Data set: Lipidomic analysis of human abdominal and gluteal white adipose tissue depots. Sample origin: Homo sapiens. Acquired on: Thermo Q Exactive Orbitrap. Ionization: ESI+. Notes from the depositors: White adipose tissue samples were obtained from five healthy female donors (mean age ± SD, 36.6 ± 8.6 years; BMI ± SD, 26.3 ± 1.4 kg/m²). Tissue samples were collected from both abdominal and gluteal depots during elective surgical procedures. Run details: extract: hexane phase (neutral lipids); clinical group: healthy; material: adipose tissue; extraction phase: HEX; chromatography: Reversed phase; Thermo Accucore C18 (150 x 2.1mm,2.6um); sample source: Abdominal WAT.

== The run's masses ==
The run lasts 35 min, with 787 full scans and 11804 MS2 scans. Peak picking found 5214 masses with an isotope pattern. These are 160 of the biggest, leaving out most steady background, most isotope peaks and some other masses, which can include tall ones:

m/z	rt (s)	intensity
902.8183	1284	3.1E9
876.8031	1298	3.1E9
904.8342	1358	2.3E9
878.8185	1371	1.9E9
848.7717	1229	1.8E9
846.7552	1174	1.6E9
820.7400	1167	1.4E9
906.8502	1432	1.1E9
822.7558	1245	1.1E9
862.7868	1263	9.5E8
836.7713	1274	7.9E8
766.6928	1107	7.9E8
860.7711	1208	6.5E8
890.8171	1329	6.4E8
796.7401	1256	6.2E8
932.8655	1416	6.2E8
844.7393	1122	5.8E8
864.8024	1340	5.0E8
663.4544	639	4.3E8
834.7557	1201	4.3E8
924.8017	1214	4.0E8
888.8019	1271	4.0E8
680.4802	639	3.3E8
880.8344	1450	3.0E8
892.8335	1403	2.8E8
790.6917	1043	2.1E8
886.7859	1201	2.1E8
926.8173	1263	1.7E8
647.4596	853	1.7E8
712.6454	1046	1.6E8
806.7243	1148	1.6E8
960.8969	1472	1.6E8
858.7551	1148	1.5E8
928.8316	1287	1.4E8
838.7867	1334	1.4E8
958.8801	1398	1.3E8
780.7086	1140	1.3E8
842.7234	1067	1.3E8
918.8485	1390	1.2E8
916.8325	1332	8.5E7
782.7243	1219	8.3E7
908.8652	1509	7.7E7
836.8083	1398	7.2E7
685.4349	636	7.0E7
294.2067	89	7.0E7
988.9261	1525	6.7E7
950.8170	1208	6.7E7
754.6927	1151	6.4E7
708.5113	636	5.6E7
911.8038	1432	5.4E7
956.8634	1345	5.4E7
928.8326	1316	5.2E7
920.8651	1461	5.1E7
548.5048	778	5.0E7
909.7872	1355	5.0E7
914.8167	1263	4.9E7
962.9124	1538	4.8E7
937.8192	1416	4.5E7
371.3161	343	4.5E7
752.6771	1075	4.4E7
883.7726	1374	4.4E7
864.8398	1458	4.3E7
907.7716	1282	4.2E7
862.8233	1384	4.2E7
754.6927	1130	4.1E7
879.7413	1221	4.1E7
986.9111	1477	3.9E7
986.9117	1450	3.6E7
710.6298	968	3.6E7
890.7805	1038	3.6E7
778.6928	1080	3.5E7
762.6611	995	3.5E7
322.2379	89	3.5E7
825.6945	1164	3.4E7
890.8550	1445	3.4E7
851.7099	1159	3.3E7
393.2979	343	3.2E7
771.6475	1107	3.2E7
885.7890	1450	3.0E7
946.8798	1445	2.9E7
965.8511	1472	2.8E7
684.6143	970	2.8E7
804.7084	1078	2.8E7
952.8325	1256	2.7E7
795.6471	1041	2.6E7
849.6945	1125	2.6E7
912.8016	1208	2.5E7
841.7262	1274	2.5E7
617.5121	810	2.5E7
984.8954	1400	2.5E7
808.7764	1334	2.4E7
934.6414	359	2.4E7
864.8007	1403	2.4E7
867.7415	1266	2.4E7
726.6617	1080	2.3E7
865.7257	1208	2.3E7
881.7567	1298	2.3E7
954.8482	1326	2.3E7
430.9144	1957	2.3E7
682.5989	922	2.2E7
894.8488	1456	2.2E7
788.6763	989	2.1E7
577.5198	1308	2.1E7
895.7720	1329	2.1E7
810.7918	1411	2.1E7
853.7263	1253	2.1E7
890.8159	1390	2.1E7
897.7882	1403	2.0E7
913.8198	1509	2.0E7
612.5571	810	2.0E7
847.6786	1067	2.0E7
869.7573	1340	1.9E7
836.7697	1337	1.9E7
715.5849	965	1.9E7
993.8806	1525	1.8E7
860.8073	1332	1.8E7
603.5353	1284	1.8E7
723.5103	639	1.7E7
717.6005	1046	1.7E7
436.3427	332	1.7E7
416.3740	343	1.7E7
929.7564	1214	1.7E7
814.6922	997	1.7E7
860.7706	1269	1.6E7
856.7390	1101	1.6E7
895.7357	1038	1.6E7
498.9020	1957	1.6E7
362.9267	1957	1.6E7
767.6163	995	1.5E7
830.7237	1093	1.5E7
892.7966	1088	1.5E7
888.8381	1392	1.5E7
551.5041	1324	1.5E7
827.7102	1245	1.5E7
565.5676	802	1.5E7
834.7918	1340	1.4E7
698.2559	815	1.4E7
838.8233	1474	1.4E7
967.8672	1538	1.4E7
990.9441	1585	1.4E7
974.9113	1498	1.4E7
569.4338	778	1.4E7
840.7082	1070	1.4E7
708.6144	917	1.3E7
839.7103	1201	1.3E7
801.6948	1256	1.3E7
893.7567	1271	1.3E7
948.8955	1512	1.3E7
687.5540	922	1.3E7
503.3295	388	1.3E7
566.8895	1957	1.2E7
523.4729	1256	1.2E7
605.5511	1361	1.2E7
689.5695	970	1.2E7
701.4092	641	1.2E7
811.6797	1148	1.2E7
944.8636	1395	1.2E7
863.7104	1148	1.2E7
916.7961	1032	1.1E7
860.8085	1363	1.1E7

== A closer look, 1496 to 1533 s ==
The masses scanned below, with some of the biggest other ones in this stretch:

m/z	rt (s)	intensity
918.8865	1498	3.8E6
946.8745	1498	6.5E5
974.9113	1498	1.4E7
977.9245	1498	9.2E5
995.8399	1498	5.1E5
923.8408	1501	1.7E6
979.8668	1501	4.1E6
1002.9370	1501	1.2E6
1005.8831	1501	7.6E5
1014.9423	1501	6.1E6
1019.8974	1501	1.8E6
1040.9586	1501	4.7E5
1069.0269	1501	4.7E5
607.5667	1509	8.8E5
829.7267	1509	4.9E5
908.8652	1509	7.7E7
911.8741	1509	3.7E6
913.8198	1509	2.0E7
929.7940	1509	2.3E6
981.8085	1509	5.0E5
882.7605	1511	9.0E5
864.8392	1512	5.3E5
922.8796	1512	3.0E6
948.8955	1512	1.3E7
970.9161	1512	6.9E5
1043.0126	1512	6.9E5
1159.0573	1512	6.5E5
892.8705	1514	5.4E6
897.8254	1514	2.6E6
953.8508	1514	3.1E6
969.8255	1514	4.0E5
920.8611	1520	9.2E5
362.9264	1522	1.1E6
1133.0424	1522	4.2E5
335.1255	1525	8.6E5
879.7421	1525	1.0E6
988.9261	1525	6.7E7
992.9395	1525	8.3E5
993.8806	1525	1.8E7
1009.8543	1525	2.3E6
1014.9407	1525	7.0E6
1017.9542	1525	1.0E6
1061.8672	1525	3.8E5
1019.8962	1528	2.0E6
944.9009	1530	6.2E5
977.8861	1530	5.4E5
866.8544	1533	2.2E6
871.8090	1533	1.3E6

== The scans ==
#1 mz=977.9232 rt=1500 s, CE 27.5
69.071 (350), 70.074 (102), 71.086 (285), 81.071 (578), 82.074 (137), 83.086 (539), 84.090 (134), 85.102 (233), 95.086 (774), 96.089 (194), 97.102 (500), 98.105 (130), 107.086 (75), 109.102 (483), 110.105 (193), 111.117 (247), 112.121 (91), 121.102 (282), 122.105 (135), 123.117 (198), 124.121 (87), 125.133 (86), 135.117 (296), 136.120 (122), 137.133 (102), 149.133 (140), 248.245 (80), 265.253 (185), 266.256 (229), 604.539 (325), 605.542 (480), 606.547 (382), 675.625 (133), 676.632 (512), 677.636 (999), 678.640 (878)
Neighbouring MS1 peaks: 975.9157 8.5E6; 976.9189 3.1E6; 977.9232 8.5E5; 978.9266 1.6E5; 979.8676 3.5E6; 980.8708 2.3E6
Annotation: Composition C61H121N2O6+; not identified further. Another ion of the same compound would help confirm this. Estimated probability 0.98.
Peak assignments: 675.625 C39H83N2O6+; 606.547 C38H72NO4+; 605.542 C38H71NO4+•; 265.253 C18H33O+; 149.133 C11H17+; 137.133 C10H17+; 125.133 C9H17+; 111.117 C8H15+; 109.102 C8H13+; 107.086 C8H11+; 97.102 C7H13+; 95.086 C7H11+; 85.102 C6H13+; 83.086 C6H11+; 81.071 C6H9+; 71.086 C5H11+; 69.071 C5H9+

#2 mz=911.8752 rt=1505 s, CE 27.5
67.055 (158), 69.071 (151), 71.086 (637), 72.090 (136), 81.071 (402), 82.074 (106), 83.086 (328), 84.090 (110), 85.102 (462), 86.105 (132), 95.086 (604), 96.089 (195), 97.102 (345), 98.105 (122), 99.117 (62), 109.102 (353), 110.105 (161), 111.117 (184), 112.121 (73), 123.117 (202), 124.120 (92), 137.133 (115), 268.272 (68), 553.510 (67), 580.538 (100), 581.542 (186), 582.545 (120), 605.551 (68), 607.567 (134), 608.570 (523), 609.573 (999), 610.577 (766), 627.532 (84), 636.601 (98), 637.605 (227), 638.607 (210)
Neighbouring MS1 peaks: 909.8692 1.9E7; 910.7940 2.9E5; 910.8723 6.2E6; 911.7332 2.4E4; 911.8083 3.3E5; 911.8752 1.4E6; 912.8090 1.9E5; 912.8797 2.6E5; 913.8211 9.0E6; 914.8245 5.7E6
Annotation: Composition C56H115N2O6+; not identified further. Another ion of the same compound would help confirm this. Estimated probability 0.96.
Peak assignments: 605.551 C34H73N2O6+; 137.133 C10H17+; 111.117 C8H15+; 109.102 C8H13+; 99.117 C7H15+; 97.102 C7H13+; 95.086 C7H11+; 85.102 C6H13+; 83.086 C6H11+; 81.071 C6H9+; 71.086 C5H11+; 69.071 C5H9+; 67.055 C5H7+

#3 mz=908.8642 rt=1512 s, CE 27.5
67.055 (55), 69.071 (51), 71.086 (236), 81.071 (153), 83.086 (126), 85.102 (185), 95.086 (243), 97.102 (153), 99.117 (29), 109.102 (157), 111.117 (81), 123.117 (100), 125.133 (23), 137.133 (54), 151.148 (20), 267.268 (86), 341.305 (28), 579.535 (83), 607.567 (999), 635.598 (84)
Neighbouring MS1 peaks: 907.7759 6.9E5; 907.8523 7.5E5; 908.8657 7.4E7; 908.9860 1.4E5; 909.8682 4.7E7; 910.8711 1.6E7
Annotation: Level 3: TG 54:0 | C57H110O6 | [M+NH4]+. Only the total of carbons and double bonds is known.
Peak assignments: 607.567 C39H75O4+; 579.535 C37H71O4+; 137.133 C10H17+; 111.117 C8H15+; 109.102 C8H13+; 97.102 C7H13+; 95.086 C7H11+; 85.102 C6H13+; 83.086 C6H11+; 81.071 C6H9+; 71.086 C5H11+; 69.071 C5H9+; 67.055 C5H7+

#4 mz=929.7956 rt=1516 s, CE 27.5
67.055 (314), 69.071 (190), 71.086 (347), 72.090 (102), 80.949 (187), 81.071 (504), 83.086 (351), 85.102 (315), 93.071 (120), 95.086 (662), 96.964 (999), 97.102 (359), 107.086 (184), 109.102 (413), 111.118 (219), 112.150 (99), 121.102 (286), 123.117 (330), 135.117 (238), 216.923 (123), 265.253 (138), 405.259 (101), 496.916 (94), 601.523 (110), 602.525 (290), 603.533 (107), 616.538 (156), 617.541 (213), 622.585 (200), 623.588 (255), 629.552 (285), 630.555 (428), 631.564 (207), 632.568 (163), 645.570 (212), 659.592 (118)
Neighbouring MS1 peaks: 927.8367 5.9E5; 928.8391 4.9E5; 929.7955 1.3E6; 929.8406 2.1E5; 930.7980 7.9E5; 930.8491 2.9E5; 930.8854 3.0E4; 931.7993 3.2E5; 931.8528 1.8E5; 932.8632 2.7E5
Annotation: Appears at about the same time as scan 3, and together they fit one molecule, C57H110O6, as [M+NH4]+ there and [M+K]+ here. So this ion is probably C57H110KO6+.
Peak assignments: 265.253 C18H33O+; 111.118 C8H15+; 109.102 C8H13+; 107.086 C8H11+; 97.102 C7H13+; 95.086 C7H11+; 93.071 C7H9+; 85.102 C6H13+; 83.086 C6H11+; 81.071 C6H9+; 71.086 C5H11+; 69.071 C5H9+; 67.055 C5H7+

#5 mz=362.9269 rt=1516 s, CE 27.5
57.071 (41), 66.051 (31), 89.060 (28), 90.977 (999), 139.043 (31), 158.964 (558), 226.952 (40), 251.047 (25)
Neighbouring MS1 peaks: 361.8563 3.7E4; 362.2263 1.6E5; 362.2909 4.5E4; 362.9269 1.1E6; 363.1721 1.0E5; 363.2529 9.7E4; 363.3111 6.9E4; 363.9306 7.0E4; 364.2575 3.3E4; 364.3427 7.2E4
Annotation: Reads as salt cluster ion. Estimated probability 0.94.

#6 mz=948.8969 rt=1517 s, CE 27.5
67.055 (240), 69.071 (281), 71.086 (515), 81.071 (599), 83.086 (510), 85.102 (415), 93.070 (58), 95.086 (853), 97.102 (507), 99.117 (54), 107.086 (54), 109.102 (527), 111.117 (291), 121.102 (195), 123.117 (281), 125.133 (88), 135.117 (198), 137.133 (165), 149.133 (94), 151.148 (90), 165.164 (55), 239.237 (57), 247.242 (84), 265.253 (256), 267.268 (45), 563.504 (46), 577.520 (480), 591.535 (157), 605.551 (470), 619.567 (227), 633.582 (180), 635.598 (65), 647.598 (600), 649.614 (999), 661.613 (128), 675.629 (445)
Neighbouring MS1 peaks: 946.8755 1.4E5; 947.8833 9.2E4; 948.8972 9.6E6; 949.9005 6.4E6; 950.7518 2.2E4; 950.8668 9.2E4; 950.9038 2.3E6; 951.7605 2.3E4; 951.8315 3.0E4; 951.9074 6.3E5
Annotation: Lipid: TG 57:1 (C60H114O6, [M+NH4]+).
Peak assignments: 649.614 C42H81O4+; 647.598 C42H79O4+; 635.598 C41H79O4+; 619.567 C40H75O4+; 605.551 C39H73O4+; 591.535 C38H71O4+; 577.520 C37H69O4+; 563.504 C36H67O4+; 247.242 C18H31+; 239.237 C16H31O+; 165.164 C12H21+; 151.148 C11H19+; 149.133 C11H17+; 137.133 C10H17+; 125.133 C9H17+; 111.117 C8H15+; 109.102 C8H13+; 107.086 C8H11+; 99.117 C7H15+; 97.102 C7H13+; 95.086 C7H11+; 93.070 C7H9+; 85.102 C6H13+; 83.086 C6H11+; 81.071 C6H9+; 71.086 C5H11+; 69.071 C5H9+; 67.055 C5H7+

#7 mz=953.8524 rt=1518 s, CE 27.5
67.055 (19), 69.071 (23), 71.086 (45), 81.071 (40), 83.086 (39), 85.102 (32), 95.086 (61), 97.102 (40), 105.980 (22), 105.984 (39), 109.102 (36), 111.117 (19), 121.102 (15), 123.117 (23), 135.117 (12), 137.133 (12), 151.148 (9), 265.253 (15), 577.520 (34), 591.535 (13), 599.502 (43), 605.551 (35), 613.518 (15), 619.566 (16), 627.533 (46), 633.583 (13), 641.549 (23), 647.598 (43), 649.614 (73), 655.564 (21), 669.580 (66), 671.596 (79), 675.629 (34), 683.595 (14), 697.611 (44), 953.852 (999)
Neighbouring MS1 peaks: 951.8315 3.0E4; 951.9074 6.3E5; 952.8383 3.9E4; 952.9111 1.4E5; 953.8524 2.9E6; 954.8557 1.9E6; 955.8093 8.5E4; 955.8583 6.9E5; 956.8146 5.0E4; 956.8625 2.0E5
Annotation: Comes out with scan 6, and the two masses fit one molecule, C60H114O6, as [M+NH4]+ there and [M+Na]+ here. The ion is then C60H114NaO6+.
Peak assignments: 953.852 C60H114NaO6+ (precursor); 697.611 C44H82NaO4+; 671.596 C42H80NaO4+; 669.580 C42H78NaO4+; 655.564 C41H76NaO4+; 641.549 C40H74NaO4+; 627.533 C39H72NaO4+; 619.566 C38H76NaO4+; 613.518 C38H70NaO4+; 599.502 C37H68NaO4+; 265.253 C18H33O+; 151.148 C11H19+; 137.133 C10H17+; 111.117 C8H15+; 109.102 C8H13+; 97.102 C7H13+; 95.086 C7H11+; 85.102 C6H13+; 83.086 C6H11+; 81.071 C6H9+; 71.086 C5H11+; 69.071 C5H9+; 67.055 C5H7+

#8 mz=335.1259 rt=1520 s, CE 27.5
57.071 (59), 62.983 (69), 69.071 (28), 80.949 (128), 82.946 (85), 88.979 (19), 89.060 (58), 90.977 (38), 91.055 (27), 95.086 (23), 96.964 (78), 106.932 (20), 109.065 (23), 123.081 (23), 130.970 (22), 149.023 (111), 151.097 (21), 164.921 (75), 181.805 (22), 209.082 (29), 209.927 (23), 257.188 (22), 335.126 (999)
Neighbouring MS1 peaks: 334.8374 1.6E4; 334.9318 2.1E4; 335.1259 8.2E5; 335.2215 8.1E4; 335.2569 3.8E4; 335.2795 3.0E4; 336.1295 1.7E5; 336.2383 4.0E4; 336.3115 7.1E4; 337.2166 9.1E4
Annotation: Tentative composition C19H20NaO4+. A better scan would help confirm this.

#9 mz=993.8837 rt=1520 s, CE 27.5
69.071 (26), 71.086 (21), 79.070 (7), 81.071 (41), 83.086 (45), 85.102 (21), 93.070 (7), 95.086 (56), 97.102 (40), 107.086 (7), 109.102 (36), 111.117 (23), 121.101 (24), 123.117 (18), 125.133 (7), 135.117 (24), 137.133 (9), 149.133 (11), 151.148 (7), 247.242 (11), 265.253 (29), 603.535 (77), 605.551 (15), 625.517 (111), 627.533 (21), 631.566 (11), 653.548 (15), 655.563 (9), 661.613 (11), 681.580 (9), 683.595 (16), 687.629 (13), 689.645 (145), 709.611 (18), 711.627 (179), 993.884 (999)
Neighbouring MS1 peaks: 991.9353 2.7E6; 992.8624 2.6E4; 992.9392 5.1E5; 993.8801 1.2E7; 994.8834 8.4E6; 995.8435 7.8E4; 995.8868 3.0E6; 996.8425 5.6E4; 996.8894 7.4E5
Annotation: Composition C63H118NaO6+; not identified further. Estimated probability 0.96. Class: Glycerolipids.
Peak assignments: 993.884 C63H118NaO6+ (precursor); 709.611 C45H82NaO4+; 689.645 C43H86NaO4+; 687.629 C43H84NaO4+; 661.613 C41H82NaO4+; 631.566 C39H76NaO4+; 605.551 C37H74NaO4+; 247.242 C18H31+; 149.133 C11H17+; 137.133 C10H17+; 111.117 C8H15+; 109.102 C8H13+; 107.086 C8H11+; 97.102 C7H13+; 95.086 C7H11+; 85.102 C6H13+; 83.086 C6H11+; 81.071 C6H9+; 71.086 C5H11+; 69.071 C5H9+

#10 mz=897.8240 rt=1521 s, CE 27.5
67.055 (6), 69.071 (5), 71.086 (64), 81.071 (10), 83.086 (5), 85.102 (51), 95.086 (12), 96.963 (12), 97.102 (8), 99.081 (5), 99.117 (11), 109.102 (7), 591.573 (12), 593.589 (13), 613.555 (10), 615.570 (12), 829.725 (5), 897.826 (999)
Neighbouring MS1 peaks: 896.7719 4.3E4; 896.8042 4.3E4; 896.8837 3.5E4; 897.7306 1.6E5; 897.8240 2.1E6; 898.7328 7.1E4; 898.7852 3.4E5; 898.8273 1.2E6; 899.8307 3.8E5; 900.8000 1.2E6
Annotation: Tentative composition C57H110NaO5+.
Peak assignments: 897.826 C57H110NaO5+ (precursor); 615.570 C39H76NaO3+; 613.555 C39H74NaO3+; 593.589 C39H77O3+; 109.102 C8H13+; 99.117 C7H15+; 99.081 C6H11O+; 97.102 C7H13+; 95.086 C7H11+; 85.102 C6H13+; 83.086 C6H11+; 81.071 C6H9+; 71.086 C5H11+; 69.071 C5H9+; 67.055 C5H7+

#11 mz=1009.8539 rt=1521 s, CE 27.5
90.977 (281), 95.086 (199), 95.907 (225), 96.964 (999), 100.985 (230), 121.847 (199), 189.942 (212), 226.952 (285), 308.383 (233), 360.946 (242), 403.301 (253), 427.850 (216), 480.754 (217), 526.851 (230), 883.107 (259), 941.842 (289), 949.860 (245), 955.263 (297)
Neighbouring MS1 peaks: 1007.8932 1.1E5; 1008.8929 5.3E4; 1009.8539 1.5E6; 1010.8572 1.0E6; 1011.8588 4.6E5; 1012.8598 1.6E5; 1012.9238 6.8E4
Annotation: Comes out with scan 9, and together they fit one molecule, C63H118O6, as [M+Na]+ there and [M+K]+ here. The ion is then C63H118KO6+.

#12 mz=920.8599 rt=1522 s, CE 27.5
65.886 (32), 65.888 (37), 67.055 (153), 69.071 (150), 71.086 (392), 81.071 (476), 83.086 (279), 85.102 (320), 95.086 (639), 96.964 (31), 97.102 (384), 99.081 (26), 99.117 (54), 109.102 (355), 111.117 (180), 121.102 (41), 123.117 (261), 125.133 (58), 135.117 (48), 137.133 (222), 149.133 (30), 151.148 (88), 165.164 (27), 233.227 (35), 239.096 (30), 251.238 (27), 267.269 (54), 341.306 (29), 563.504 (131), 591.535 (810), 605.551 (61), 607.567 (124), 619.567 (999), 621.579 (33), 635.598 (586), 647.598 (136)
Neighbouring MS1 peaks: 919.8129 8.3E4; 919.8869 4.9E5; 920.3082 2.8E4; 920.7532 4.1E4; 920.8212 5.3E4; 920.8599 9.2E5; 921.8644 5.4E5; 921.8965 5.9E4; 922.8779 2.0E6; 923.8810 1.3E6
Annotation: Small ions: 151.148 C11H19+, 137.133 C10H17+, 125.133 C9H17+, 111.117 C8H15+, 109.102 C8H13+, 99.117 C7H15+, 97.102 C7H13+, 95.086 C7H11+, 85.102 C6H13+, 83.086 C6H11+, 81.071 C6H9+, 71.086 C5H11+, 69.071 C5H9+, 67.055 C5H7+.

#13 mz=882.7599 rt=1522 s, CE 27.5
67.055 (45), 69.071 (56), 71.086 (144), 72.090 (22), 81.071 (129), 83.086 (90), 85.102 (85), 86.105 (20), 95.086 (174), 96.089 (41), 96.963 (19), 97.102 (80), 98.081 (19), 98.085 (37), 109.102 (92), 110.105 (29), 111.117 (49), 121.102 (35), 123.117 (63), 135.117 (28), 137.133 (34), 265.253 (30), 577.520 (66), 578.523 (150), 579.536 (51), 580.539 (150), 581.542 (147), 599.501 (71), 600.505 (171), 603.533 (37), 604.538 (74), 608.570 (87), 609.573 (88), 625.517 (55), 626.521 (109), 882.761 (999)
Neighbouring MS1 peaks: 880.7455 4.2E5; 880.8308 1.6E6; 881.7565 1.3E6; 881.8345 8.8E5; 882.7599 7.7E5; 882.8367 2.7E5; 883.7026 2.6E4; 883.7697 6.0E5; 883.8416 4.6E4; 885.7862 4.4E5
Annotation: Composition C55H102NaO6+; not identified further. What was isolated is the M+1 isotope of that ion.

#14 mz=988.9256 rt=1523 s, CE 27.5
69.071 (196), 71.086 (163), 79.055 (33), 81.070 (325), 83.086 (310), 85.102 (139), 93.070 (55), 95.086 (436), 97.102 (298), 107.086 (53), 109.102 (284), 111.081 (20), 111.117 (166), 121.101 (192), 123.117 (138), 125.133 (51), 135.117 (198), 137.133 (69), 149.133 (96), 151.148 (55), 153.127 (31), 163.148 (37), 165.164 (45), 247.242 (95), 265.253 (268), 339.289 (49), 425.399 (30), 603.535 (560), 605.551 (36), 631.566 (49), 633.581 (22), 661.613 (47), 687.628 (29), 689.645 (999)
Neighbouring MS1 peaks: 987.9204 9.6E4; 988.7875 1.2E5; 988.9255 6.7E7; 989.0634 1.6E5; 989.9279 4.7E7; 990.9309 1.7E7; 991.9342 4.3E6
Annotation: Elutes with scan 9, and the two masses fit one molecule, C63H118O6, as [M+Na]+ there and [M+NH4]+ here. triacylglycerol; TG 60:2; C63H118O6; [M+NH4]+.
Peak assignments: 689.645 C45H85O4+; 603.535 C39H71O4+; 165.164 C12H21+; 151.148 C11H19+; 149.133 C11H17+; 137.133 C10H17+; 125.133 C9H17+; 111.117 C8H15+; 109.102 C8H13+; 107.086 C8H11+; 97.102 C7H13+; 95.086 C7H11+; 93.070 C7H9+; 85.102 C6H13+; 83.086 C6H11+; 81.070 C6H9+; 71.086 C5H11+; 69.071 C5H9+

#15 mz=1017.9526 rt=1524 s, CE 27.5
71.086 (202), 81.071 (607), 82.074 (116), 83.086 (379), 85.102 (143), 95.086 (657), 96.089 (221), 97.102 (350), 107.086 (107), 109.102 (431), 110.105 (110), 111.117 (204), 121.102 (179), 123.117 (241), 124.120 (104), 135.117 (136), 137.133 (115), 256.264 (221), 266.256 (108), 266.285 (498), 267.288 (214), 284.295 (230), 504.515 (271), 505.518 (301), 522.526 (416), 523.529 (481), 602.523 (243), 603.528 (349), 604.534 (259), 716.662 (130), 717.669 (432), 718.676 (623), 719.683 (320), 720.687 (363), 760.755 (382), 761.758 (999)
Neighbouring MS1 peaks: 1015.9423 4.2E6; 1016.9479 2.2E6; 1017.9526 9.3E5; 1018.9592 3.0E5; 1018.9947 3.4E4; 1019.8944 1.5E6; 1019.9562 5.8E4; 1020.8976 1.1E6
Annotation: Composition C64H125N2O6+; not identified further. Another ion of the same compound would help confirm this. Estimated probability 0.96.
Peak assignments: 760.755 C50H98NO3+; 718.676 C46H88NO4+; 604.534 C38H70NO4+; 504.515 C34H66NO+; 284.295 C18H38NO+; 266.285 C18H36N+; 256.264 C16H34NO+; 137.133 C10H17+; 111.117 C8H15+; 109.102 C8H13+; 107.086 C8H11+; 97.102 C7H13+; 95.086 C7H11+; 85.102 C6H13+; 83.086 C6H11+; 81.071 C6H9+; 71.086 C5H11+

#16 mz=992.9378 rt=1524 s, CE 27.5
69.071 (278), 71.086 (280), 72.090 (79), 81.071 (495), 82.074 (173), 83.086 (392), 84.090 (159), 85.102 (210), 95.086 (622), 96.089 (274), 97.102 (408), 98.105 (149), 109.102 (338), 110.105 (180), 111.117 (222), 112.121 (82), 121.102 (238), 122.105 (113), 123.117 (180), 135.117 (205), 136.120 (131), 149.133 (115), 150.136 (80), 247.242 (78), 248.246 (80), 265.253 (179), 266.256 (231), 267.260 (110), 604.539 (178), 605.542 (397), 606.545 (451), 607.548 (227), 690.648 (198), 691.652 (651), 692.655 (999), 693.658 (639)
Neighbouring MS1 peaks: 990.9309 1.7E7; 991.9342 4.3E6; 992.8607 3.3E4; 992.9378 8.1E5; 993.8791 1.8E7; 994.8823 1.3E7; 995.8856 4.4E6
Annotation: Small ions: 149.133 C11H17+, 111.117 C8H15+, 109.102 C8H13+, 97.102 C7H13+, 95.086 C7H11+, 85.102 C6H13+, 83.086 C6H11+, 81.071 C6H9+, 71.086 C5H11+, 69.071 C5H9+.

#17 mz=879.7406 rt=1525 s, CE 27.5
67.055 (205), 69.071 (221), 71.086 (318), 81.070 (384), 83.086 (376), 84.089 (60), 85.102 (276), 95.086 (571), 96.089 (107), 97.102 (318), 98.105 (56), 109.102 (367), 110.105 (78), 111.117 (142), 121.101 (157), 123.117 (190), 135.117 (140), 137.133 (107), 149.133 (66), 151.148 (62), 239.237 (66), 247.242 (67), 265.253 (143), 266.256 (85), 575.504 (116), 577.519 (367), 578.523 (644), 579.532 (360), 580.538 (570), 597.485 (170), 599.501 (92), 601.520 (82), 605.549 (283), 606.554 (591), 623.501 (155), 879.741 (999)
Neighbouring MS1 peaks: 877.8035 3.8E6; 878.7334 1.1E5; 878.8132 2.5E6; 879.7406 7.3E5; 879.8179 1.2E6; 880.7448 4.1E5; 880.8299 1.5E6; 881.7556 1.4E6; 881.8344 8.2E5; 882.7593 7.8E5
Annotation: Tentative composition C55H100NaO6+. Estimated probability 0.86. Class: Glycerolipids. A better scan would help confirm this. The spectrum may be mixed.
Peak assignments: 879.741 C55H100NaO6+ (precursor); 605.549 C37H74NaO4+; 577.519 C35H70NaO4+; 265.253 C18H33O+; 247.242 C18H31+; 239.237 C16H31O+; 151.148 C11H19+; 149.133 C11H17+; 137.133 C10H17+; 111.117 C8H15+; 109.102 C8H13+; 97.102 C7H13+; 95.086 C7H11+; 85.102 C6H13+; 83.086 C6H11+; 81.070 C6H9+; 71.086 C5H11+; 69.071 C5H9+; 67.055 C5H7+

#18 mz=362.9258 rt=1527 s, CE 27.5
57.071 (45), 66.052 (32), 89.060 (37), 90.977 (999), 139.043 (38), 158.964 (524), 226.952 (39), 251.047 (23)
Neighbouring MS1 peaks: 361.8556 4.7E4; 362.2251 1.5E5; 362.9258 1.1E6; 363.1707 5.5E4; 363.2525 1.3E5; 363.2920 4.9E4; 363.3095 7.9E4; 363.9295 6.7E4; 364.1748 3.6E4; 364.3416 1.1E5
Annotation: Reads as salt cluster ion. Estimated probability 0.94.

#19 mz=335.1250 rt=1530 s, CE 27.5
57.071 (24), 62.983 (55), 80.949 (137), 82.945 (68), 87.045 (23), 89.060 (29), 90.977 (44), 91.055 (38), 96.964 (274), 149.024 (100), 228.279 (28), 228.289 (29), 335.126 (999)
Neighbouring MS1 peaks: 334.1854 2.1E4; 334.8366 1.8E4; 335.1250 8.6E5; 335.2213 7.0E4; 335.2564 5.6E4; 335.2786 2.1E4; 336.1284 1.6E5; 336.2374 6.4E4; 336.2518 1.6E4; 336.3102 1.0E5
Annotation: Tentative composition C19H20NaO4+. A better scan would help confirm this.

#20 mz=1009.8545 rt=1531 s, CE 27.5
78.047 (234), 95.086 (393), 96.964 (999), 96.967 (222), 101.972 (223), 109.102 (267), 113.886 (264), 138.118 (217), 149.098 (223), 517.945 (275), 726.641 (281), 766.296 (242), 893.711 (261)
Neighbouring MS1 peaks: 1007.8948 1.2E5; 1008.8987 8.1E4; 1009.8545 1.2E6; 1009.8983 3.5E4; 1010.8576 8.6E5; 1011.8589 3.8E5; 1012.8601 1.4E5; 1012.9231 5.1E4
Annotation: Elutes with scan 14, and together they fit one molecule, C63H118O6, as [M+NH4]+ there and [M+K]+ here. So this ion is probably C63H118KO6+.

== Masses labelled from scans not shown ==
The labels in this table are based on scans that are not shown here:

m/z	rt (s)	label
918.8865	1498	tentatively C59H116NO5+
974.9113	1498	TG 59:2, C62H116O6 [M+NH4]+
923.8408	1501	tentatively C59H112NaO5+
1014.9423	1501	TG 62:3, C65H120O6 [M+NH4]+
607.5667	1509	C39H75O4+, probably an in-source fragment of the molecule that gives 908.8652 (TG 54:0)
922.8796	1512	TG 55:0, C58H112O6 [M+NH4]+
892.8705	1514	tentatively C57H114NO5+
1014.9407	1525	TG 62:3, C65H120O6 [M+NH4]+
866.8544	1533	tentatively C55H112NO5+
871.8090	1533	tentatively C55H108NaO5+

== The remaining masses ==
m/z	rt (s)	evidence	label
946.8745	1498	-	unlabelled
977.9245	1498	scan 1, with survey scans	probably an isotope peak of 974.9113, and not the ion that its scan alone suggests
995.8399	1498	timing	probably [M+K]+ of the molecule that gives 974.9113 (TG 59:2)
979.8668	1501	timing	probably [M+Na]+ of the molecule that gives 974.9113 (TG 59:2)
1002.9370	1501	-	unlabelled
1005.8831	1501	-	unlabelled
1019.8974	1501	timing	probably [M+Na]+ of the molecule that gives 1014.9423 (TG 62:3)
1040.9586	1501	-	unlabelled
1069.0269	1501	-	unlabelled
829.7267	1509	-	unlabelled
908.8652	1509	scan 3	TG 54:0, C57H110O6 [M+NH4]+
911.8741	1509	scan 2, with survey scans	probably an isotope peak of 908.8652, and not the ion that its scan alone suggests
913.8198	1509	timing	probably [M+Na]+ of the molecule that gives 908.8652 (TG 54:0)
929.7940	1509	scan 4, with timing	probably [M+K]+ of the molecule that gives 908.8652 (TG 54:0)
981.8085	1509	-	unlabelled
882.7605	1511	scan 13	perhaps an isotope peak of C55H102NaO6+
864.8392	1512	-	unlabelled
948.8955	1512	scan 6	TG 57:1, C60H114O6 [M+NH4]+
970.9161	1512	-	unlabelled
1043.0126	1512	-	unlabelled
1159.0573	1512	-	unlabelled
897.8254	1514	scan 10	tentatively C57H110NaO5+
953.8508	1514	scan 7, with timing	probably [M+Na]+ of the molecule that gives 948.8955 (TG 57:1)
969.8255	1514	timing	probably [M+K]+ of the molecule that gives 948.8955 (TG 57:1)
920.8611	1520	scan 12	unlabelled
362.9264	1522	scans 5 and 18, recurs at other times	probably a salt cluster ion (perhaps background, or a peak's tail)
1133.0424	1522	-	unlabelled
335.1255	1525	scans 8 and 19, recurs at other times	tentatively C19H20NaO4+ (perhaps background, or a peak's tail)
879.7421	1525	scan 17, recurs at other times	tentatively C55H100NaO6+ (the spectrum may be mixed) (perhaps background, or a peak's tail)
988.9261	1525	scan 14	TG 60:2, C63H118O6 [M+NH4]+
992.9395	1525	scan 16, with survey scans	probably an isotope peak of 988.9261
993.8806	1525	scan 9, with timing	probably [M+Na]+ of the molecule that gives 988.9261 (TG 60:2)
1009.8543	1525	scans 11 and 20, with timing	probably [M+K]+ of the molecule that gives 988.9261 (TG 60:2)
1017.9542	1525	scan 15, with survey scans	probably an isotope peak of 1014.9407, and not the ion that its scan alone suggests
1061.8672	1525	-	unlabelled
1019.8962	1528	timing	probably [M+Na]+ of the molecule that gives 1014.9407 (TG 62:3)
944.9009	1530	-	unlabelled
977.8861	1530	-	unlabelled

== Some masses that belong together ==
- At 1498 s, 3 masses probably come from one molecule, TG 59:2 (C62H116O6): 974.9113 [M+NH4]+, 979.8668 [M+Na]+ and 995.8399 [M+K]+.
- At 1501 s, 2 masses probably come from one molecule, TG 62:3 (C65H120O6): 1014.9423 [M+NH4]+ and 1019.8974 [M+Na]+.
- At 1509 s, 4 masses probably come from one molecule, TG 54:0 (C57H110O6): 908.8652 [M+NH4]+, 913.8198 [M+Na]+, 929.7940 [M+K]+ and 607.5667 fragment.
- At 1512 s, 3 masses probably come from one molecule, TG 57:1 (C60H114O6): 948.8955 [M+NH4]+, 953.8508 [M+Na]+ and 969.8255 [M+K]+.
- At 1525 s, 3 masses probably come from one molecule, TG 60:2 (C63H118O6): 988.9261 [M+NH4]+, 993.8806 [M+Na]+ and 1009.8543 [M+K]+.
- At 1525 s, 2 masses probably come from one molecule, TG 62:3 (C65H120O6): 1014.9407 [M+NH4]+ and 1019.8962 [M+Na]+.